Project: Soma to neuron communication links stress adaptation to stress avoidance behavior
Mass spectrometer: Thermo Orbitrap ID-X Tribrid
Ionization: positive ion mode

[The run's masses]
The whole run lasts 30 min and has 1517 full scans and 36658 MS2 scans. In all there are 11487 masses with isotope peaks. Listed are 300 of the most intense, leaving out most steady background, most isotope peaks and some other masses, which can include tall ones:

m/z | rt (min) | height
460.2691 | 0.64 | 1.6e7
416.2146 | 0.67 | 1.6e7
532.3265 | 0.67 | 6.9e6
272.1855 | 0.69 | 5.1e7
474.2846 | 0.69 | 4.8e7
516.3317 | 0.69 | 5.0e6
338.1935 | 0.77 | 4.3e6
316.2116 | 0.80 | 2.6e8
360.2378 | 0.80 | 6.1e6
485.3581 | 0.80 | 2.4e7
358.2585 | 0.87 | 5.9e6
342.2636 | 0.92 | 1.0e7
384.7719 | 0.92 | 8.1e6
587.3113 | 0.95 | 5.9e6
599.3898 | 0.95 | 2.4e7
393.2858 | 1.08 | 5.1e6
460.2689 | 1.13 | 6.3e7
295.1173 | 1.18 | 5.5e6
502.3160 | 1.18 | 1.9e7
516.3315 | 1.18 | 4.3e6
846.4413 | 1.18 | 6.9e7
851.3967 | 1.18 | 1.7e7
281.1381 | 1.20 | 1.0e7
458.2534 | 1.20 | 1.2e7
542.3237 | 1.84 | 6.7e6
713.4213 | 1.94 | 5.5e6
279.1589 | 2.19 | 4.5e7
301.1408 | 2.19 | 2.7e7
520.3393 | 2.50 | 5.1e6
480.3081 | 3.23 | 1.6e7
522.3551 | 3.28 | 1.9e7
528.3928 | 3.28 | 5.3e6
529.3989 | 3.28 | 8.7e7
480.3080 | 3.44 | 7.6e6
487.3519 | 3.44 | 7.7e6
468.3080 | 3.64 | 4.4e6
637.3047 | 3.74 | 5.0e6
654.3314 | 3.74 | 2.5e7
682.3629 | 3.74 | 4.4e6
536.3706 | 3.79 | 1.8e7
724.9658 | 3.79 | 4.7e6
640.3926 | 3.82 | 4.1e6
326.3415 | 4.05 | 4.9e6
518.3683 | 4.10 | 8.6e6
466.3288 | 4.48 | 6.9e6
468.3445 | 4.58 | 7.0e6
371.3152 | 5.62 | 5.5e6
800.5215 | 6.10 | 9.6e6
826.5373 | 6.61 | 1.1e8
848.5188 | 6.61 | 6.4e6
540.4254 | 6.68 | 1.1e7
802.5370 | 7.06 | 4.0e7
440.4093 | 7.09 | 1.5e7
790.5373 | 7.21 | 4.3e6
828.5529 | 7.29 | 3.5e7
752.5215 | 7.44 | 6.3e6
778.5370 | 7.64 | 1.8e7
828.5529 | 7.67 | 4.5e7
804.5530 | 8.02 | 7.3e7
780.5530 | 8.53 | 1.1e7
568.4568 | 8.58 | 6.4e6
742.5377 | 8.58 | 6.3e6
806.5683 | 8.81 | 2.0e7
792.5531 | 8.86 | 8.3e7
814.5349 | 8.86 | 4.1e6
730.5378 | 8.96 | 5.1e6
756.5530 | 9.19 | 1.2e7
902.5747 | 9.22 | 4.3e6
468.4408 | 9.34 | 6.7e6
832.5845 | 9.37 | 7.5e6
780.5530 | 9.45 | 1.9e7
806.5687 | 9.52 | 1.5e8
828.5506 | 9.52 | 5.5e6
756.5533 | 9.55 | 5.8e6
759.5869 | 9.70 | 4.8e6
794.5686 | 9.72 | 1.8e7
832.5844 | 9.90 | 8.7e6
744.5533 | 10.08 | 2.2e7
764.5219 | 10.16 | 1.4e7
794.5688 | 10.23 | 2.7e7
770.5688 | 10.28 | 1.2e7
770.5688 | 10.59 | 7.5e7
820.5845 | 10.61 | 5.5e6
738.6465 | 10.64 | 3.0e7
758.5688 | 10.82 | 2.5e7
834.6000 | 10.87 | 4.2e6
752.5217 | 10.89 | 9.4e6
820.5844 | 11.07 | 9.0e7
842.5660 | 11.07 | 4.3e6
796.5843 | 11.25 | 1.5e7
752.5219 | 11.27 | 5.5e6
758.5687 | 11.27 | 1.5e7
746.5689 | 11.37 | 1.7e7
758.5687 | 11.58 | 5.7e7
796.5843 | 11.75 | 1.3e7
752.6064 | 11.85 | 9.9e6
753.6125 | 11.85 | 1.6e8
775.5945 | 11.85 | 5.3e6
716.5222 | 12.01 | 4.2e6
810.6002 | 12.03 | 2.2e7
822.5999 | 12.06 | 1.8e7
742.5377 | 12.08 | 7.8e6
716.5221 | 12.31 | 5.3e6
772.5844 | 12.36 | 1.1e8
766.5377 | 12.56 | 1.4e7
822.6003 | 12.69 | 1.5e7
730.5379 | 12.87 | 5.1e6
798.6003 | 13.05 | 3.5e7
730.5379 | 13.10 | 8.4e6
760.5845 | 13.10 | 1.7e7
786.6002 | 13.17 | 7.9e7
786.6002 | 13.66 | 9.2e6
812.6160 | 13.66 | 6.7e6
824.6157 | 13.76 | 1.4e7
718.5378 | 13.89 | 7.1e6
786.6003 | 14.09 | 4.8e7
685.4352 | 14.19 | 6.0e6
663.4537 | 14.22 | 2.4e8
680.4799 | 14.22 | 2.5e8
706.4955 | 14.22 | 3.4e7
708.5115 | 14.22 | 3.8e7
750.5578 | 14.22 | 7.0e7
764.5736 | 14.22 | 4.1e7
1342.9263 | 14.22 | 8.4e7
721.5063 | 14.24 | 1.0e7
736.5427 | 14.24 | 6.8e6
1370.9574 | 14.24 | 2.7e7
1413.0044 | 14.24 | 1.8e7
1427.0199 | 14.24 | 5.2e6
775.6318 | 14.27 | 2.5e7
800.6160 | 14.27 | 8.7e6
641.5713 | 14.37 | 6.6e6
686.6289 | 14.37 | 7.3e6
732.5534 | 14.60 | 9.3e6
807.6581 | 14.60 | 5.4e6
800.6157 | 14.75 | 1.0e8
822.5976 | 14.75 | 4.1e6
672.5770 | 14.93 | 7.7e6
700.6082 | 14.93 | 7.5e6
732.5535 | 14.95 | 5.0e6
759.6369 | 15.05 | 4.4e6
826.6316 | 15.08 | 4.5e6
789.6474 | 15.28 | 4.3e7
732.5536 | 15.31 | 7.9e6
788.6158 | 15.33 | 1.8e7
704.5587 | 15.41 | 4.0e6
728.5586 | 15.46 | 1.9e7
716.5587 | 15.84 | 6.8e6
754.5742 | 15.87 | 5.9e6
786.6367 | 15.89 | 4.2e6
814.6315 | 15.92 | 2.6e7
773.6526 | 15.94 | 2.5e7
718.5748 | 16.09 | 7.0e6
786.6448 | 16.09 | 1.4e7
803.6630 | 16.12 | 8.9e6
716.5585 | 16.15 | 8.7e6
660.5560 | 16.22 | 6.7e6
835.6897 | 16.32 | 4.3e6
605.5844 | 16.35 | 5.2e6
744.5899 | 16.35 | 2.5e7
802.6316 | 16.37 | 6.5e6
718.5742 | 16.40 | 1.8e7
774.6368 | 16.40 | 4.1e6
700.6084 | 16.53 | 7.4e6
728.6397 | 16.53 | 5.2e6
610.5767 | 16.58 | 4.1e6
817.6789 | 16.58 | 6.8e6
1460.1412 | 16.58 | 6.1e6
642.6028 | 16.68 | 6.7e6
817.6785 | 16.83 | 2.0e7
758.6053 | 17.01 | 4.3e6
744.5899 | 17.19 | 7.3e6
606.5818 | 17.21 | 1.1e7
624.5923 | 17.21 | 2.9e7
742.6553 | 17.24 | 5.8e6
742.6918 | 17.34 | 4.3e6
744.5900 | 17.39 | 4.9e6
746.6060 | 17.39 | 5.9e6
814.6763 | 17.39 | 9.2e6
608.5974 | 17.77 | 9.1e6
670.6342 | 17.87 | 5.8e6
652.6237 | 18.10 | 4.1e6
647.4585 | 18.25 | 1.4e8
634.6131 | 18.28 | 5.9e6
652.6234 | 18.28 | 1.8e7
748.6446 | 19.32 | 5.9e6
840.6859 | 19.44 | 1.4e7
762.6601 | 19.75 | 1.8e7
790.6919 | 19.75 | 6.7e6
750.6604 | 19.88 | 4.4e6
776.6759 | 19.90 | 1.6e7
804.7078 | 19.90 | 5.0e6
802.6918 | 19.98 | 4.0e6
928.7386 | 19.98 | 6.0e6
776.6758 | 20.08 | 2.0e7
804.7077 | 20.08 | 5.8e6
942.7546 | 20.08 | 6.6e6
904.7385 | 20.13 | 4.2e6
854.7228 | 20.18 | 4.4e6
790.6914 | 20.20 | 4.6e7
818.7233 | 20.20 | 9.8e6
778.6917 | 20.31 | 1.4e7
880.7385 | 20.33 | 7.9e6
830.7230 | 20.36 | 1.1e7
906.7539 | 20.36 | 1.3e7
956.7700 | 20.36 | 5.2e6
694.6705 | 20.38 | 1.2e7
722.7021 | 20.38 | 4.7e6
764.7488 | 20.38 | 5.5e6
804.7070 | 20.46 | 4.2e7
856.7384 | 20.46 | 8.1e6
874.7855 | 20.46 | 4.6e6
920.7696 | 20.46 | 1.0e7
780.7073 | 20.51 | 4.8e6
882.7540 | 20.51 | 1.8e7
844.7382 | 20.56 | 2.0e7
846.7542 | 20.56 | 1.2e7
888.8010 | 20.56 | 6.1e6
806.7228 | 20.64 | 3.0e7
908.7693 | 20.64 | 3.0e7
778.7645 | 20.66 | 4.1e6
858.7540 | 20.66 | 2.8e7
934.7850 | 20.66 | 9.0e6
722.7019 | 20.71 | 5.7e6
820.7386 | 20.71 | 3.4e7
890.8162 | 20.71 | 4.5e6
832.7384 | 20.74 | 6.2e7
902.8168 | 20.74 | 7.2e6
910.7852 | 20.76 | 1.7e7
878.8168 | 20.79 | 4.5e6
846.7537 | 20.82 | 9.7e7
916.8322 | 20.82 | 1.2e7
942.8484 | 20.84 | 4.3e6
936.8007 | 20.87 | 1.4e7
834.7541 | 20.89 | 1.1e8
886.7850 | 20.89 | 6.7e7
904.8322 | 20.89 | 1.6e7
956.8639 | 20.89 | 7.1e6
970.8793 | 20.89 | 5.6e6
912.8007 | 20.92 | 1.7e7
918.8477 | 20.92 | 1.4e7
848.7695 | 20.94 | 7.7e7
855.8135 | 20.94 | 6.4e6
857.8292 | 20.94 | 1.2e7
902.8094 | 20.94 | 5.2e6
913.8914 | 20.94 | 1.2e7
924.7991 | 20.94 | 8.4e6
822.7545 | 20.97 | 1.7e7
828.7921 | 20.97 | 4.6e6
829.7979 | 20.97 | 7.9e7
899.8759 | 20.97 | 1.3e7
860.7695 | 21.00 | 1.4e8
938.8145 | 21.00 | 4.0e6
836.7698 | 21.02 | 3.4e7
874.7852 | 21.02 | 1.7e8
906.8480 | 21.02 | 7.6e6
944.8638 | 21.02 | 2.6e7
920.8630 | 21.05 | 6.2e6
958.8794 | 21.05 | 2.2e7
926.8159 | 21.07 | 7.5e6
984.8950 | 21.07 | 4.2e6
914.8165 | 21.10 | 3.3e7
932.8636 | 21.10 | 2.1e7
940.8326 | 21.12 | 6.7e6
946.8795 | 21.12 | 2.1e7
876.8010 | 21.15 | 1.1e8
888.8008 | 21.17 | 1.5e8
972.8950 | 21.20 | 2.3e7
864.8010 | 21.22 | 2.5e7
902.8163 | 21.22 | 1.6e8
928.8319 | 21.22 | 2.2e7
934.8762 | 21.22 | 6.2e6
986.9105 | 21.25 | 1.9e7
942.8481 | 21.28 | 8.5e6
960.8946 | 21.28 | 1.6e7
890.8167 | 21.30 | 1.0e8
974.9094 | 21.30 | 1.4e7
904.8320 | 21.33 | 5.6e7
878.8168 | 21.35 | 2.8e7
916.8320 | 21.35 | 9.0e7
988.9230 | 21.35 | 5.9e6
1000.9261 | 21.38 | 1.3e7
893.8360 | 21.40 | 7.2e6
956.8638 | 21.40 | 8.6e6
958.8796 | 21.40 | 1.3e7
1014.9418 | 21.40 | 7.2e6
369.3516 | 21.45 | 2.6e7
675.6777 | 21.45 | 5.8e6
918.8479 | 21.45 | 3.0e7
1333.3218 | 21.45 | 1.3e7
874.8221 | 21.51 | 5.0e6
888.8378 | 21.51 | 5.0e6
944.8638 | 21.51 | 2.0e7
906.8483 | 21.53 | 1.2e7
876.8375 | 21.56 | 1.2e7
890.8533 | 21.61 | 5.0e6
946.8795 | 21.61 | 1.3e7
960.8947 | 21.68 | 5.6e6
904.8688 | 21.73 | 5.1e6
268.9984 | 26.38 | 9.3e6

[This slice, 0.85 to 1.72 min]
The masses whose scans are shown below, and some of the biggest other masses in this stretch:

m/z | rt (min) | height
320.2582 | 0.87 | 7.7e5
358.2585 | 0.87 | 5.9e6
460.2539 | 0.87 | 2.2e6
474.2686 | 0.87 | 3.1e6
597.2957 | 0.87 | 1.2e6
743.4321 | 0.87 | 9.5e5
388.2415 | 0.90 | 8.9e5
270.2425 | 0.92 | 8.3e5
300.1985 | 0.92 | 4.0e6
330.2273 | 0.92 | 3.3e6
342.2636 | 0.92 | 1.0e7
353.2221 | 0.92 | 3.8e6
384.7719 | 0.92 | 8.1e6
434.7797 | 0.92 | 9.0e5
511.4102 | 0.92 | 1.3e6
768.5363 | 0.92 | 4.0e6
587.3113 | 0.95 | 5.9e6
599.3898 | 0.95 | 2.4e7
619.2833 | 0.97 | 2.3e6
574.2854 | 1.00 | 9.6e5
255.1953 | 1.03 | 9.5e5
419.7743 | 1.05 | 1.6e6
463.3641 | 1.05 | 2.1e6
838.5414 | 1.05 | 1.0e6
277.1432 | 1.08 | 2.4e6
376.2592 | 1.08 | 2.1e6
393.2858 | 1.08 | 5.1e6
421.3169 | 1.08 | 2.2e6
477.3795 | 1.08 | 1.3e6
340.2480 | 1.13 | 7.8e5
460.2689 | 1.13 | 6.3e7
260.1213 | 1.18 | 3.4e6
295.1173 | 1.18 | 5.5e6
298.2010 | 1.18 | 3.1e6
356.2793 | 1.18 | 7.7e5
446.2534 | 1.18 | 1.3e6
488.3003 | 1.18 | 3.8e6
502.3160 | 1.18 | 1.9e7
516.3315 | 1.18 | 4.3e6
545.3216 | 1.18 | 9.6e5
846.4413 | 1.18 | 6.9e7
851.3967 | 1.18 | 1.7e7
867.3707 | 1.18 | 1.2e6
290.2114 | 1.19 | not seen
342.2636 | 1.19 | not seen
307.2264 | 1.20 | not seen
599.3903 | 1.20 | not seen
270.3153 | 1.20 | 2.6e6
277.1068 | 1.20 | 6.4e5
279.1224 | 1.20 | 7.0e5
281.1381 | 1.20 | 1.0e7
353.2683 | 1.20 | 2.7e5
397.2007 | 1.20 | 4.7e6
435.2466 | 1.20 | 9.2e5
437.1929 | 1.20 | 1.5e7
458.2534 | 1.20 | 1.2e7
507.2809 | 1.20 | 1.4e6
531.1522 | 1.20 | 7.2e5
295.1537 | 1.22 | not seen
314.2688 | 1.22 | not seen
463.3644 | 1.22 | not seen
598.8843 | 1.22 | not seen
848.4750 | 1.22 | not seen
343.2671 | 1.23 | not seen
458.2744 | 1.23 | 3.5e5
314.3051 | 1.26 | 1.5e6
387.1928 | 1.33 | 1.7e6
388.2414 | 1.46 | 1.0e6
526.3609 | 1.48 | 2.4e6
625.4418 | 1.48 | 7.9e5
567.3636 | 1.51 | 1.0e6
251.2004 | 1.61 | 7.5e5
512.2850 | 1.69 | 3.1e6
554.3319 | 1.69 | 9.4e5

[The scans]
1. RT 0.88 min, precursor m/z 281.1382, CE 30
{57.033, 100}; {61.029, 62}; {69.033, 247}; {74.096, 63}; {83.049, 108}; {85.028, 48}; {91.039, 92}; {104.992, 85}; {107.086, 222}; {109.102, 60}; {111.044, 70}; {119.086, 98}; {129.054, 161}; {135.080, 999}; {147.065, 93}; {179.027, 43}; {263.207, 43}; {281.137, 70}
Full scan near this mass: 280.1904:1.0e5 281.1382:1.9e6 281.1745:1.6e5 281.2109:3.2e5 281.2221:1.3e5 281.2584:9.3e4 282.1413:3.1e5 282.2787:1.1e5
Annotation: Ion formula C15H21O5+; adduct and structure open. Estimated probability 1.00.
Assigned peaks: m/z 57.033 C3H5O+ | m/z 61.029 C2H5O2+ | m/z 69.033 C4H5O+ | m/z 83.049 C5H7O+ | m/z 85.028 C4H5O2+ | m/z 91.039 C3H7O3+ | m/z 107.086 C8H11+ | m/z 109.102 C8H13+ | m/z 111.044 C6H7O2+ | m/z 119.086 C9H11+ | m/z 129.054 C6H9O3+ | m/z 135.080 C9H11O+ | m/z 147.065 C6H11O4+ | m/z 281.137 precursor
Chance of each structure for C15H22O6 [M+H-H2O]+: Cc1ccc(C2OC(CO)C(O)C(C(O)CO)O2)cc1C 27% | Cc1ccc(C2OCC(O)C(C(O)C(O)CO)O2)cc1C 9% | Cc1ccc(C2OCC(O)C(C(O)C(O)CO)O2)c(C)c1 7% | something else 57%

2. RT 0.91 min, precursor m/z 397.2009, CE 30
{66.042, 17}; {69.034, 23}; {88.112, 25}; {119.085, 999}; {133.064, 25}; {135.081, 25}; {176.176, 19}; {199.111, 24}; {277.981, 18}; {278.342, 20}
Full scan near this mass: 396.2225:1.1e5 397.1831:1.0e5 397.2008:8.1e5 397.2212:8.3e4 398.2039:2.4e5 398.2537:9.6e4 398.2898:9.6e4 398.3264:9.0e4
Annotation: Ion formula C24H29O5+; adduct and structure open. Estimated probability 0.96.
Assigned peaks: m/z 119.085 C9H11+
Chance of each structure for C24H30O6 [M+H-H2O]+: Dimethyldibenzylidene sorbitol, Cc1ccc(C2OC3COC(c4ccc(C)c(C)c4)OC3C(C(O)CO)O2)cc1C 21% | Cc1ccc(C)c(C2OC3COC(c4cc(C)ccc4C)OC3C(C(O)CO)O2)c1 7% | something else 72%

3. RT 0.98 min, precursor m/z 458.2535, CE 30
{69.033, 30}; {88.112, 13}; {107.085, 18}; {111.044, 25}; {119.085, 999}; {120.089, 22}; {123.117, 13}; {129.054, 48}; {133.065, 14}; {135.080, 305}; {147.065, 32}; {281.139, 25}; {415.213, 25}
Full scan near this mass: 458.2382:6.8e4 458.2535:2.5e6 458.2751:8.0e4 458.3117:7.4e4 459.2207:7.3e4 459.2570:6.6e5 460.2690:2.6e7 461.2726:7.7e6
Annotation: The ion is best explained as C26H36NO6+.
Assigned peaks: m/z 119.085 C9H11+ | m/z 129.054 C6H9O3+ | m/z 135.080 C9H11O+

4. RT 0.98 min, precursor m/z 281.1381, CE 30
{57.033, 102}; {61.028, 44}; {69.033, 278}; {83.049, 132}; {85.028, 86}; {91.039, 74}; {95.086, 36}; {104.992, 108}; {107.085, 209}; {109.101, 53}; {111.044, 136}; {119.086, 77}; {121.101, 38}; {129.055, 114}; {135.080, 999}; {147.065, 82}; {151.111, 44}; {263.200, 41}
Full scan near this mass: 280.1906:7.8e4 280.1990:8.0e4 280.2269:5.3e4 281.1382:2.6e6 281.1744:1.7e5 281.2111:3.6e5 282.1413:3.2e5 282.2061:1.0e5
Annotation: Ion formula C15H21O5+; adduct and structure open. Estimated probability 1.00.
Assigned peaks: m/z 57.033 C3H5O+ | m/z 61.028 C2H5O2+ | m/z 69.033 C4H5O+ | m/z 83.049 C5H7O+ | m/z 85.028 C4H5O2+ | m/z 91.039 C3H7O3+ | m/z 107.085 C8H11+ | m/z 109.101 C8H13+ | m/z 111.044 C6H7O2+ | m/z 119.086 C9H11+ | m/z 129.055 C6H9O3+ | m/z 135.080 C9H11O+ | m/z 147.065 C6H11O4+ | m/z 151.111 C10H15O+
Chance of each structure for C15H22O6 [M+H-H2O]+: Cc1ccc(C2OC(CO)C(O)C(C(O)CO)O2)cc1C 27% | Cc1ccc(C2OCC(O)C(C(O)C(O)CO)O2)cc1C 9% | Cc1ccc(C2OCC(O)C(C(O)C(O)CO)O2)c(C)c1 7% | something else 57%

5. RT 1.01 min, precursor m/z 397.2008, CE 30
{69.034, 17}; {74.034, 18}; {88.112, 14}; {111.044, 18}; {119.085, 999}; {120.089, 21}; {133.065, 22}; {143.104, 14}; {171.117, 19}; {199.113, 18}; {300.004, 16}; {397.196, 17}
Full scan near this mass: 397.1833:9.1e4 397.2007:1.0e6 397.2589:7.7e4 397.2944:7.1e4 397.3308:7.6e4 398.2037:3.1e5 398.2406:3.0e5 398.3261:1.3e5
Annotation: Ion formula C24H29O5+; adduct and structure open. Estimated probability 0.96.
Assigned peaks: m/z 119.085 C9H11+ | m/z 397.196 precursor
Chance of each structure for C24H30O6 [M+H-H2O]+: Dimethyldibenzylidene sorbitol, Cc1ccc(C2OC3COC(c4ccc(C)c(C)c4)OC3C(C(O)CO)O2)cc1C 21% | Cc1ccc(C)c(C2OC3COC(c4cc(C)ccc4C)OC3C(C(O)CO)O2)c1 7% | something else 72%

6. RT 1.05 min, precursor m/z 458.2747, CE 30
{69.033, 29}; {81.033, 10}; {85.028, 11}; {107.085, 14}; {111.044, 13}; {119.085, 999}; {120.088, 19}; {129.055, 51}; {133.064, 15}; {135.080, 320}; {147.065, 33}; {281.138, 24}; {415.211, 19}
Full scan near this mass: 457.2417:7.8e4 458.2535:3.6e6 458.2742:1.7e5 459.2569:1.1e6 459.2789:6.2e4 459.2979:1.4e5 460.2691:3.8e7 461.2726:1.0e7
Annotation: Ranked ion formulas (unconfirmed): C23H40NO8+ 0.86. Under C23H40NO8+: peaks explained: 135.080 C9H11O+, 129.055 C6H9O3+, 119.085 C9H11+. The spectrum may be mixed.

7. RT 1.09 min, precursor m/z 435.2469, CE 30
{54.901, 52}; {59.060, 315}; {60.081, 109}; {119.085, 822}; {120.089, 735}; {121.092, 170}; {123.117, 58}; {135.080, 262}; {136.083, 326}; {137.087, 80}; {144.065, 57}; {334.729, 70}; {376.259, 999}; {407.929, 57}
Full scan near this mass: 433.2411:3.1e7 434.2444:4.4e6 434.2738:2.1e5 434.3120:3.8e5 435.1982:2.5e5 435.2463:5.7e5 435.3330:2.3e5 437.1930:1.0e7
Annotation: Fragments with one fitting formula: 144.065 C6H10NO3+, 135.080 C9H11O+, 123.117 C9H15+, 119.085 C9H11+, 60.081 C3H10N+, 59.060 C2H7N2+. The spectrum may be mixed.

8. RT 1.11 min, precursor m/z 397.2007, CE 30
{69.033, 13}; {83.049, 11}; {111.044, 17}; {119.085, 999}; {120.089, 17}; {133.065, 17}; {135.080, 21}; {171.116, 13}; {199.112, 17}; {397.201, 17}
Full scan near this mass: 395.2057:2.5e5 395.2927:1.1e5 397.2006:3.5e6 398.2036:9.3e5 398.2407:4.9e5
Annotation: Ion formula C24H29O5+; adduct and structure open. Estimated probability 0.96.
Assigned peaks: m/z 119.085 C9H11+ | m/z 397.201 precursor

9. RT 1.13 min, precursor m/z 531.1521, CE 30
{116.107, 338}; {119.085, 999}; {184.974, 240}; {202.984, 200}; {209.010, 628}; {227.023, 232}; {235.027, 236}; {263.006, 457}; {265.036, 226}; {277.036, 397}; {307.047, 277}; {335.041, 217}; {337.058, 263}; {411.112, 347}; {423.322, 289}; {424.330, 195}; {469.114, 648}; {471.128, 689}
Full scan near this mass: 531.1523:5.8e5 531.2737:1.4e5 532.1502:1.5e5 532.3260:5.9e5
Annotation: Fragments with one fitting formula: 119.085 C9H11+, 116.107 C6H14NO+.

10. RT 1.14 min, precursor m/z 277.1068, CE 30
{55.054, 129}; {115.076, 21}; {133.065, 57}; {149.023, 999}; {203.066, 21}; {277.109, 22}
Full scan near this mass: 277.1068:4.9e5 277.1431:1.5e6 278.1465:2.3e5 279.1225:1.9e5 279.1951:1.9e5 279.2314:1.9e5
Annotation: Ion formula C15H17O5+; adduct and structure open. Estimated probability 0.99. Likely class: Benzene and substituted derivatives.
Assigned peaks: m/z 55.054 C4H7+ | m/z 133.065 C9H9O+ | m/z 149.023 C8H5O3+ | m/z 277.109 precursor

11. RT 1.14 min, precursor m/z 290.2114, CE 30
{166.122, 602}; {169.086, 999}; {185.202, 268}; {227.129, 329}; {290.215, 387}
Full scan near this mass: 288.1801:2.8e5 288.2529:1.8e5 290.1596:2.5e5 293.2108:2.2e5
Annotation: Ion formula probably C18H28NO2+.

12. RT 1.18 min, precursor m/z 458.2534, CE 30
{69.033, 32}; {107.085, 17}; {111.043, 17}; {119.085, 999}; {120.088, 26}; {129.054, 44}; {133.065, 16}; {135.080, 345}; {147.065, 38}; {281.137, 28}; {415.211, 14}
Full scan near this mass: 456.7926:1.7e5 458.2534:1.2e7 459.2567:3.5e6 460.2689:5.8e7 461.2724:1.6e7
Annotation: The ion is best explained as C26H36NO6+.
Assigned peaks: m/z 119.085 C9H11+ | m/z 129.054 C6H9O3+ | m/z 135.080 C9H11O+

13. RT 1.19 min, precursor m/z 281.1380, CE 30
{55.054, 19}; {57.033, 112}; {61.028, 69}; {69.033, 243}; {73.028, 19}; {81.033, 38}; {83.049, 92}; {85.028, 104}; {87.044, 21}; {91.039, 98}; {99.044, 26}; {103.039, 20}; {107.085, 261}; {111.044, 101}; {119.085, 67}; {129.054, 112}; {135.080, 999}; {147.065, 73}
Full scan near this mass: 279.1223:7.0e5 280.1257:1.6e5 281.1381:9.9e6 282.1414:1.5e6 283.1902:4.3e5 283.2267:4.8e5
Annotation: Ion formula C15H21O5+; adduct and structure open. Estimated probability 1.00.
Assigned peaks: m/z 57.033 C3H5O+ | m/z 61.028 C2H5O2+ | m/z 69.033 C4H5O+ | m/z 83.049 C5H7O+ | m/z 85.028 C4H5O2+ | m/z 91.039 C3H7O3+ | m/z 107.085 C8H11+ | m/z 111.044 C6H7O2+ | m/z 119.085 C9H11+ | m/z 129.054 C6H9O3+ | m/z 135.080 C9H11O+ | m/z 147.065 C6H11O4+
Chance of each structure for C15H22O6 [M+H-H2O]+: Cc1ccc(C2OC(CO)C(O)C(C(O)CO)O2)cc1C 27% | Cc1ccc(C2OCC(O)C(C(O)C(O)CO)O2)cc1C 9% | Cc1ccc(C2OCC(O)C(C(O)C(O)CO)O2)c(C)c1 7% | something else 57%

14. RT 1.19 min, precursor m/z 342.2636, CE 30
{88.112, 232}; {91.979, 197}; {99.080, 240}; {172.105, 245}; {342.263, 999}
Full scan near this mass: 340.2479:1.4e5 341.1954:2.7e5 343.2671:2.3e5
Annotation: Ion formula probably C19H36NO4+. This scan alone may not settle the call. Estimated probability 0.71.
Assigned peaks: m/z 88.112 C5H14N+ | m/z 99.080 C6H11O+ | m/z 342.263 precursor

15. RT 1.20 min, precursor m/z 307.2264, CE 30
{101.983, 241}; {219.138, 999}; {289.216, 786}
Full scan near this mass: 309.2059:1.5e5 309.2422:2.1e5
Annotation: Ion C19H31O3+, likely [M+H]+ of C19H30O3; structure open. Estimated probability 0.74.
Assigned peaks: m/z 219.138 C14H19O2+ loss of C5H12O | m/z 289.216 C19H29O2+ loss of H2O
Chance of each structure for C19H30O3 [M+H]+: Oxandrolone, CC12COC(=O)CC1CCC1C2CCC2(C)C1CCC2(C)O 26% | something else 74%

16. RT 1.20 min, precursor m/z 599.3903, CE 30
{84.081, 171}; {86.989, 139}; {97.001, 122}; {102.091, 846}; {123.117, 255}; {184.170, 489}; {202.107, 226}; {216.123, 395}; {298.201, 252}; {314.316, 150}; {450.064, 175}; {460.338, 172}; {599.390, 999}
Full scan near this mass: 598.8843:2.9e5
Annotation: Fragments with one fitting formula: 102.091 C5H12NO+, 84.081 C5H10N+. Often a marker: 84.081 (lysine or pipecolate immonium); isomers are possible.

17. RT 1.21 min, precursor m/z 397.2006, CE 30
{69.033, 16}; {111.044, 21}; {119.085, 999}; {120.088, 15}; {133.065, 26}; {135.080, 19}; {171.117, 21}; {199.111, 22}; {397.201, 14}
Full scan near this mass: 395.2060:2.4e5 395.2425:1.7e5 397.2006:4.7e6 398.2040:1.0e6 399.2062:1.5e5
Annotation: Ion formula C24H29O5+; adduct and structure open. Estimated probability 0.96.
Assigned peaks: m/z 119.085 C9H11+ | m/z 397.201 precursor

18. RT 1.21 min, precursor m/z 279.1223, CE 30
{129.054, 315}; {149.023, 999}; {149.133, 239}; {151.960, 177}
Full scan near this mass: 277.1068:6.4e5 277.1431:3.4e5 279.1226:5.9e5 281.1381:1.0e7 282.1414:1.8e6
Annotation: Ion formula C15H19O5+; adduct and structure open. Estimated probability 0.98.
Assigned peaks: m/z 129.054 C6H9O3+ | m/z 149.023 C8H5O3+ | m/z 149.133 C11H17+

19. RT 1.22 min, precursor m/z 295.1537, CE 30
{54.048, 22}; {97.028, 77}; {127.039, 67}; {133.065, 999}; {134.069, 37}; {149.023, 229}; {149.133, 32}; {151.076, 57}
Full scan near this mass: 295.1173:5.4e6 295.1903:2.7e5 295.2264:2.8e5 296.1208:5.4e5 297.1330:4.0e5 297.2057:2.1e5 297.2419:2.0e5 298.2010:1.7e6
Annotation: Ion formula probably C16H23O5+. Estimated probability 0.62.
Assigned peaks: m/z 97.028 C5H5O2+ | m/z 127.039 C6H7O3+ | m/z 133.065 C9H9O+ | m/z 149.023 C8H5O3+ | m/z 151.076 C9H11O2+

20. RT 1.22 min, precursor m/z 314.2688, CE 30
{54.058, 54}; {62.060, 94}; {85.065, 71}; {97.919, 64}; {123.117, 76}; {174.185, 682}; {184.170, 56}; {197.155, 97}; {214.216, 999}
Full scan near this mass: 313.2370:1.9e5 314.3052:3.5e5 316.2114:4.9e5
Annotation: Ion formula C18H36NO3+; adduct and structure open. Estimated probability 0.95.
Assigned peaks: m/z 62.060 C2H8NO+ | m/z 85.065 C5H9O+ | m/z 123.117 C9H15+ | m/z 174.185 C10H24NO+ | m/z 214.216 C13H28NO+

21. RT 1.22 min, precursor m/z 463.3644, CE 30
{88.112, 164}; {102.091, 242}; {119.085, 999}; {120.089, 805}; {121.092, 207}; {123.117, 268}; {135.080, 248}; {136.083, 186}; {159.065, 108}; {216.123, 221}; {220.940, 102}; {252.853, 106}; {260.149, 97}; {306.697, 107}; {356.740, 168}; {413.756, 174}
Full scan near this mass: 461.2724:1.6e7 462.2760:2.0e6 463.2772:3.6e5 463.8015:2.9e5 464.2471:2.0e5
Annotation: Fragments with one fitting formula: 159.065 C7H11O4+, 135.080 C9H11O+, 123.117 C9H15+, 119.085 C9H11+, 102.091 C5H12NO+, 88.112 C5H14N+.

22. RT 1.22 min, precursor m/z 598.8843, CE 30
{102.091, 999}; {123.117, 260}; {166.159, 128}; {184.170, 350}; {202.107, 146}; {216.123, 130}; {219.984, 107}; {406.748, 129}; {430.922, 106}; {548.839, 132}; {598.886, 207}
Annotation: Fragments with one fitting formula: 166.159 C11H20N+, 123.117 C9H15+, 102.091 C5H12NO+.

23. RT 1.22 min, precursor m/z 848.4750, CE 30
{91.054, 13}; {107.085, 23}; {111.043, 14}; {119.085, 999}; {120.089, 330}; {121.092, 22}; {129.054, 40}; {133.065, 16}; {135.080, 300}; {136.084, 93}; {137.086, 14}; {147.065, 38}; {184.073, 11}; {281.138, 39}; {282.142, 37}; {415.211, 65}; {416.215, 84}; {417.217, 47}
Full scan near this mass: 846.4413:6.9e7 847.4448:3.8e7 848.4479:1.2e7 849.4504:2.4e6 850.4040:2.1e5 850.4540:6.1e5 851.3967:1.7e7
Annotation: Fragments with one fitting formula: 135.080 C9H11O+, 119.085 C9H11+.

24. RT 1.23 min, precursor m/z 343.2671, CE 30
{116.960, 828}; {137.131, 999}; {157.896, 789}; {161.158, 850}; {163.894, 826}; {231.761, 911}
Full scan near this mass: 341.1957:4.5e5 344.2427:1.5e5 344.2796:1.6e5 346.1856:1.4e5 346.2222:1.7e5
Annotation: Ion formula probably C19H36NO4+. The selected precursor is its M+1 isotope peak.

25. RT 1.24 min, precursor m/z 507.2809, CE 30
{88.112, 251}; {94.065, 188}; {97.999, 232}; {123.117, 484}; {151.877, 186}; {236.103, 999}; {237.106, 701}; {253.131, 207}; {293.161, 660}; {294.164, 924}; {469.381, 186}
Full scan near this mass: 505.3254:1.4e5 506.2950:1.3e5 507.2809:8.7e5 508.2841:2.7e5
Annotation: Fragments with one fitting formula: 123.117 C9H15+, 94.065 C6H8N+, 88.112 C5H14N+.

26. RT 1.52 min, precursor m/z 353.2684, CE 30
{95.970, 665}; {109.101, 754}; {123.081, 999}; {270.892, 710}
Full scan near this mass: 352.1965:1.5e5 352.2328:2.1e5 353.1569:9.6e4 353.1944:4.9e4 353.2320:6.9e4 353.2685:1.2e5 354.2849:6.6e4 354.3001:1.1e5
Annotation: Ion formula probably C21H37O4+. Estimated probability 0.54. The spectrum may be mixed.
Assigned peaks: m/z 109.101 C8H13+ | m/z 123.081 C8H11O+

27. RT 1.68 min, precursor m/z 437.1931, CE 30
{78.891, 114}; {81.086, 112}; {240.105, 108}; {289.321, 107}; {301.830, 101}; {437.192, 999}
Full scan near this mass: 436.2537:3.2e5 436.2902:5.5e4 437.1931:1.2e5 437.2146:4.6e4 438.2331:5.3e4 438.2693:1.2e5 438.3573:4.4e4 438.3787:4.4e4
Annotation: Ion formula probably C24H30NaO6+. This scan alone may not settle the call. The spectrum may be mixed.

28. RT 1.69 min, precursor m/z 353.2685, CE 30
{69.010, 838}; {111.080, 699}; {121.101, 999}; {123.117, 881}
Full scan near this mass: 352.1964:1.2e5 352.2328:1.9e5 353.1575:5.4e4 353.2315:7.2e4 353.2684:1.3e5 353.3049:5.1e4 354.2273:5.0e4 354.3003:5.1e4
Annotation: Ion formula probably C21H37O4+. Estimated probability 0.83. The spectrum may be mixed.
Assigned peaks: m/z 111.080 C7H11O+ | m/z 121.101 C9H13+ | m/z 123.117 C9H15+
Chance of each structure for C21H36O4 [M+H]+: CCC=CC(CC)CC(C)=CC1(CC)CC(CC)C(CC(=O)O)OO1 16% | CCC1(COCC2CC3CC(COCC4(CC)COC4)C2C3)COC1 6% | CCC1(COC2CC3(C)CC2(C)CC3OCC2(CC)COC2)COC1 4% | Sterebin L, COCC=C(C)C=CC1C(C)(O)C(O)C(O)C2C(C)(C)CCCC21C 4% | C=C(CC(=O)C(C)CCCC1(C)OC1CCC(=CCO)CO)C(C)C 4% | something else 66%

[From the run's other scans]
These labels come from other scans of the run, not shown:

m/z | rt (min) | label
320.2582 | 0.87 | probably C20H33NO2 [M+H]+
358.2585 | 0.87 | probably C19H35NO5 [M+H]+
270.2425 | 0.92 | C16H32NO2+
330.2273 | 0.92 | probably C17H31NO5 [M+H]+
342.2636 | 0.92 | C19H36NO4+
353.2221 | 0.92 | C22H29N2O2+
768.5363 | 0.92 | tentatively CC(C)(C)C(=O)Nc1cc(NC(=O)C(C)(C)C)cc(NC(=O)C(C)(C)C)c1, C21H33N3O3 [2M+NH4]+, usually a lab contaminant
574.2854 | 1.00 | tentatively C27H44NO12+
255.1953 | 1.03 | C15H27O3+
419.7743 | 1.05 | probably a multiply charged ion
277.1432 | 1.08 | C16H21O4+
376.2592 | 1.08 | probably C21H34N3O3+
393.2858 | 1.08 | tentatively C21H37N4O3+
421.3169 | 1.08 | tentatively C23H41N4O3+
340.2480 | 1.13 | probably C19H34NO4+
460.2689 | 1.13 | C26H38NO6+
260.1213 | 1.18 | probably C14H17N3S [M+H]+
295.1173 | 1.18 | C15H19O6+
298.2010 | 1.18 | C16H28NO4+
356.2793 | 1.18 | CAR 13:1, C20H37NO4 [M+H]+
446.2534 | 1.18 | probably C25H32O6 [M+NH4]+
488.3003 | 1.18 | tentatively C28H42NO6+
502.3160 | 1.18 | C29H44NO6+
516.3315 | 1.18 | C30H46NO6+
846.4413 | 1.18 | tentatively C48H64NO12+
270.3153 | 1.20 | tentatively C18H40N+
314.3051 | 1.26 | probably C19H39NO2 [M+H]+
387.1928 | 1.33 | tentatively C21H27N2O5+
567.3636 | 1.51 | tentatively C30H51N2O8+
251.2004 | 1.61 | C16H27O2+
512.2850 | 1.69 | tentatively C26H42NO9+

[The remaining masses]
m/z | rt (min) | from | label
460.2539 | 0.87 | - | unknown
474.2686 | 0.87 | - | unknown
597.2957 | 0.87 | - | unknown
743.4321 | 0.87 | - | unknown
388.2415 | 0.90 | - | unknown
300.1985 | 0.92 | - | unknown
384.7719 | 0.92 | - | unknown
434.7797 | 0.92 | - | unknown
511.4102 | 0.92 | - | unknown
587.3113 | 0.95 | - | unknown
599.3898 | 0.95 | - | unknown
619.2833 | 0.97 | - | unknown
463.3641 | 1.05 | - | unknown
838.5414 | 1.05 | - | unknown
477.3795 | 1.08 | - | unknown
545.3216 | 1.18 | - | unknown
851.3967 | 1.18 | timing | probably [2M+Na]+ of the molecule that gives 437.1929 (tentatively C24H30O6)
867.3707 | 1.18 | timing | probably [2M+K]+ of the molecule that gives 437.1929 (tentatively C24H30O6)
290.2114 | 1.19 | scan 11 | tentatively C18H28NO2+ (not in the survey scan, so doubtful)
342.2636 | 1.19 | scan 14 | tentatively C19H36NO4+ (not in the survey scan, so doubtful)
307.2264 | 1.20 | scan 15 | probably C19H30O3 [M+H]+ (not in the survey scan, so doubtful)
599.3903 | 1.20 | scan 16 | unknown
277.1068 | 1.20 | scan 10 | C15H17O5+
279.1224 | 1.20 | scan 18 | C15H19O5+
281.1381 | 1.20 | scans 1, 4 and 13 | C15H21O5+
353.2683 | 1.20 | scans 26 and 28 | tentatively C21H37O4+ (the spectrum may be mixed)
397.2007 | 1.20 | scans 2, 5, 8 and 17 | C24H29O5+
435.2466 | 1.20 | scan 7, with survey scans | probably an isotope peak of 432.2376
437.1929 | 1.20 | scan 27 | tentatively C24H30NaO6+ (the spectrum may be mixed), which with 851.3967 and 867.3707 fits [M+Na]+ of C24H30O6
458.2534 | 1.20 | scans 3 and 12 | C26H36NO6+
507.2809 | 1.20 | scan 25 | unknown
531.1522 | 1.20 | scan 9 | unknown
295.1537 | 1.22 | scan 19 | tentatively C16H23O5+ (not in the survey scan, so doubtful)
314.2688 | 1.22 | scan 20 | C18H36NO3+ (not in the survey scan, so doubtful)
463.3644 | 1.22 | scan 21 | unknown
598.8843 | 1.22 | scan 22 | unknown
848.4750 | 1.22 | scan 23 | unknown
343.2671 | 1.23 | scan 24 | perhaps an isotope peak of C19H36NO4+ (not in the survey scan, so doubtful)
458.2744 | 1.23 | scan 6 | unknown
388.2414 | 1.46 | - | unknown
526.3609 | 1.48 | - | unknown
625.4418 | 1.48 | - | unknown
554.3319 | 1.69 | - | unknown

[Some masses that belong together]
- At 1.20 min, 3 masses probably come from one molecule, C24H30O6: 437.1929 [M+Na]+, 851.3967 [2M+Na]+ and 867.3707 [2M+K]+.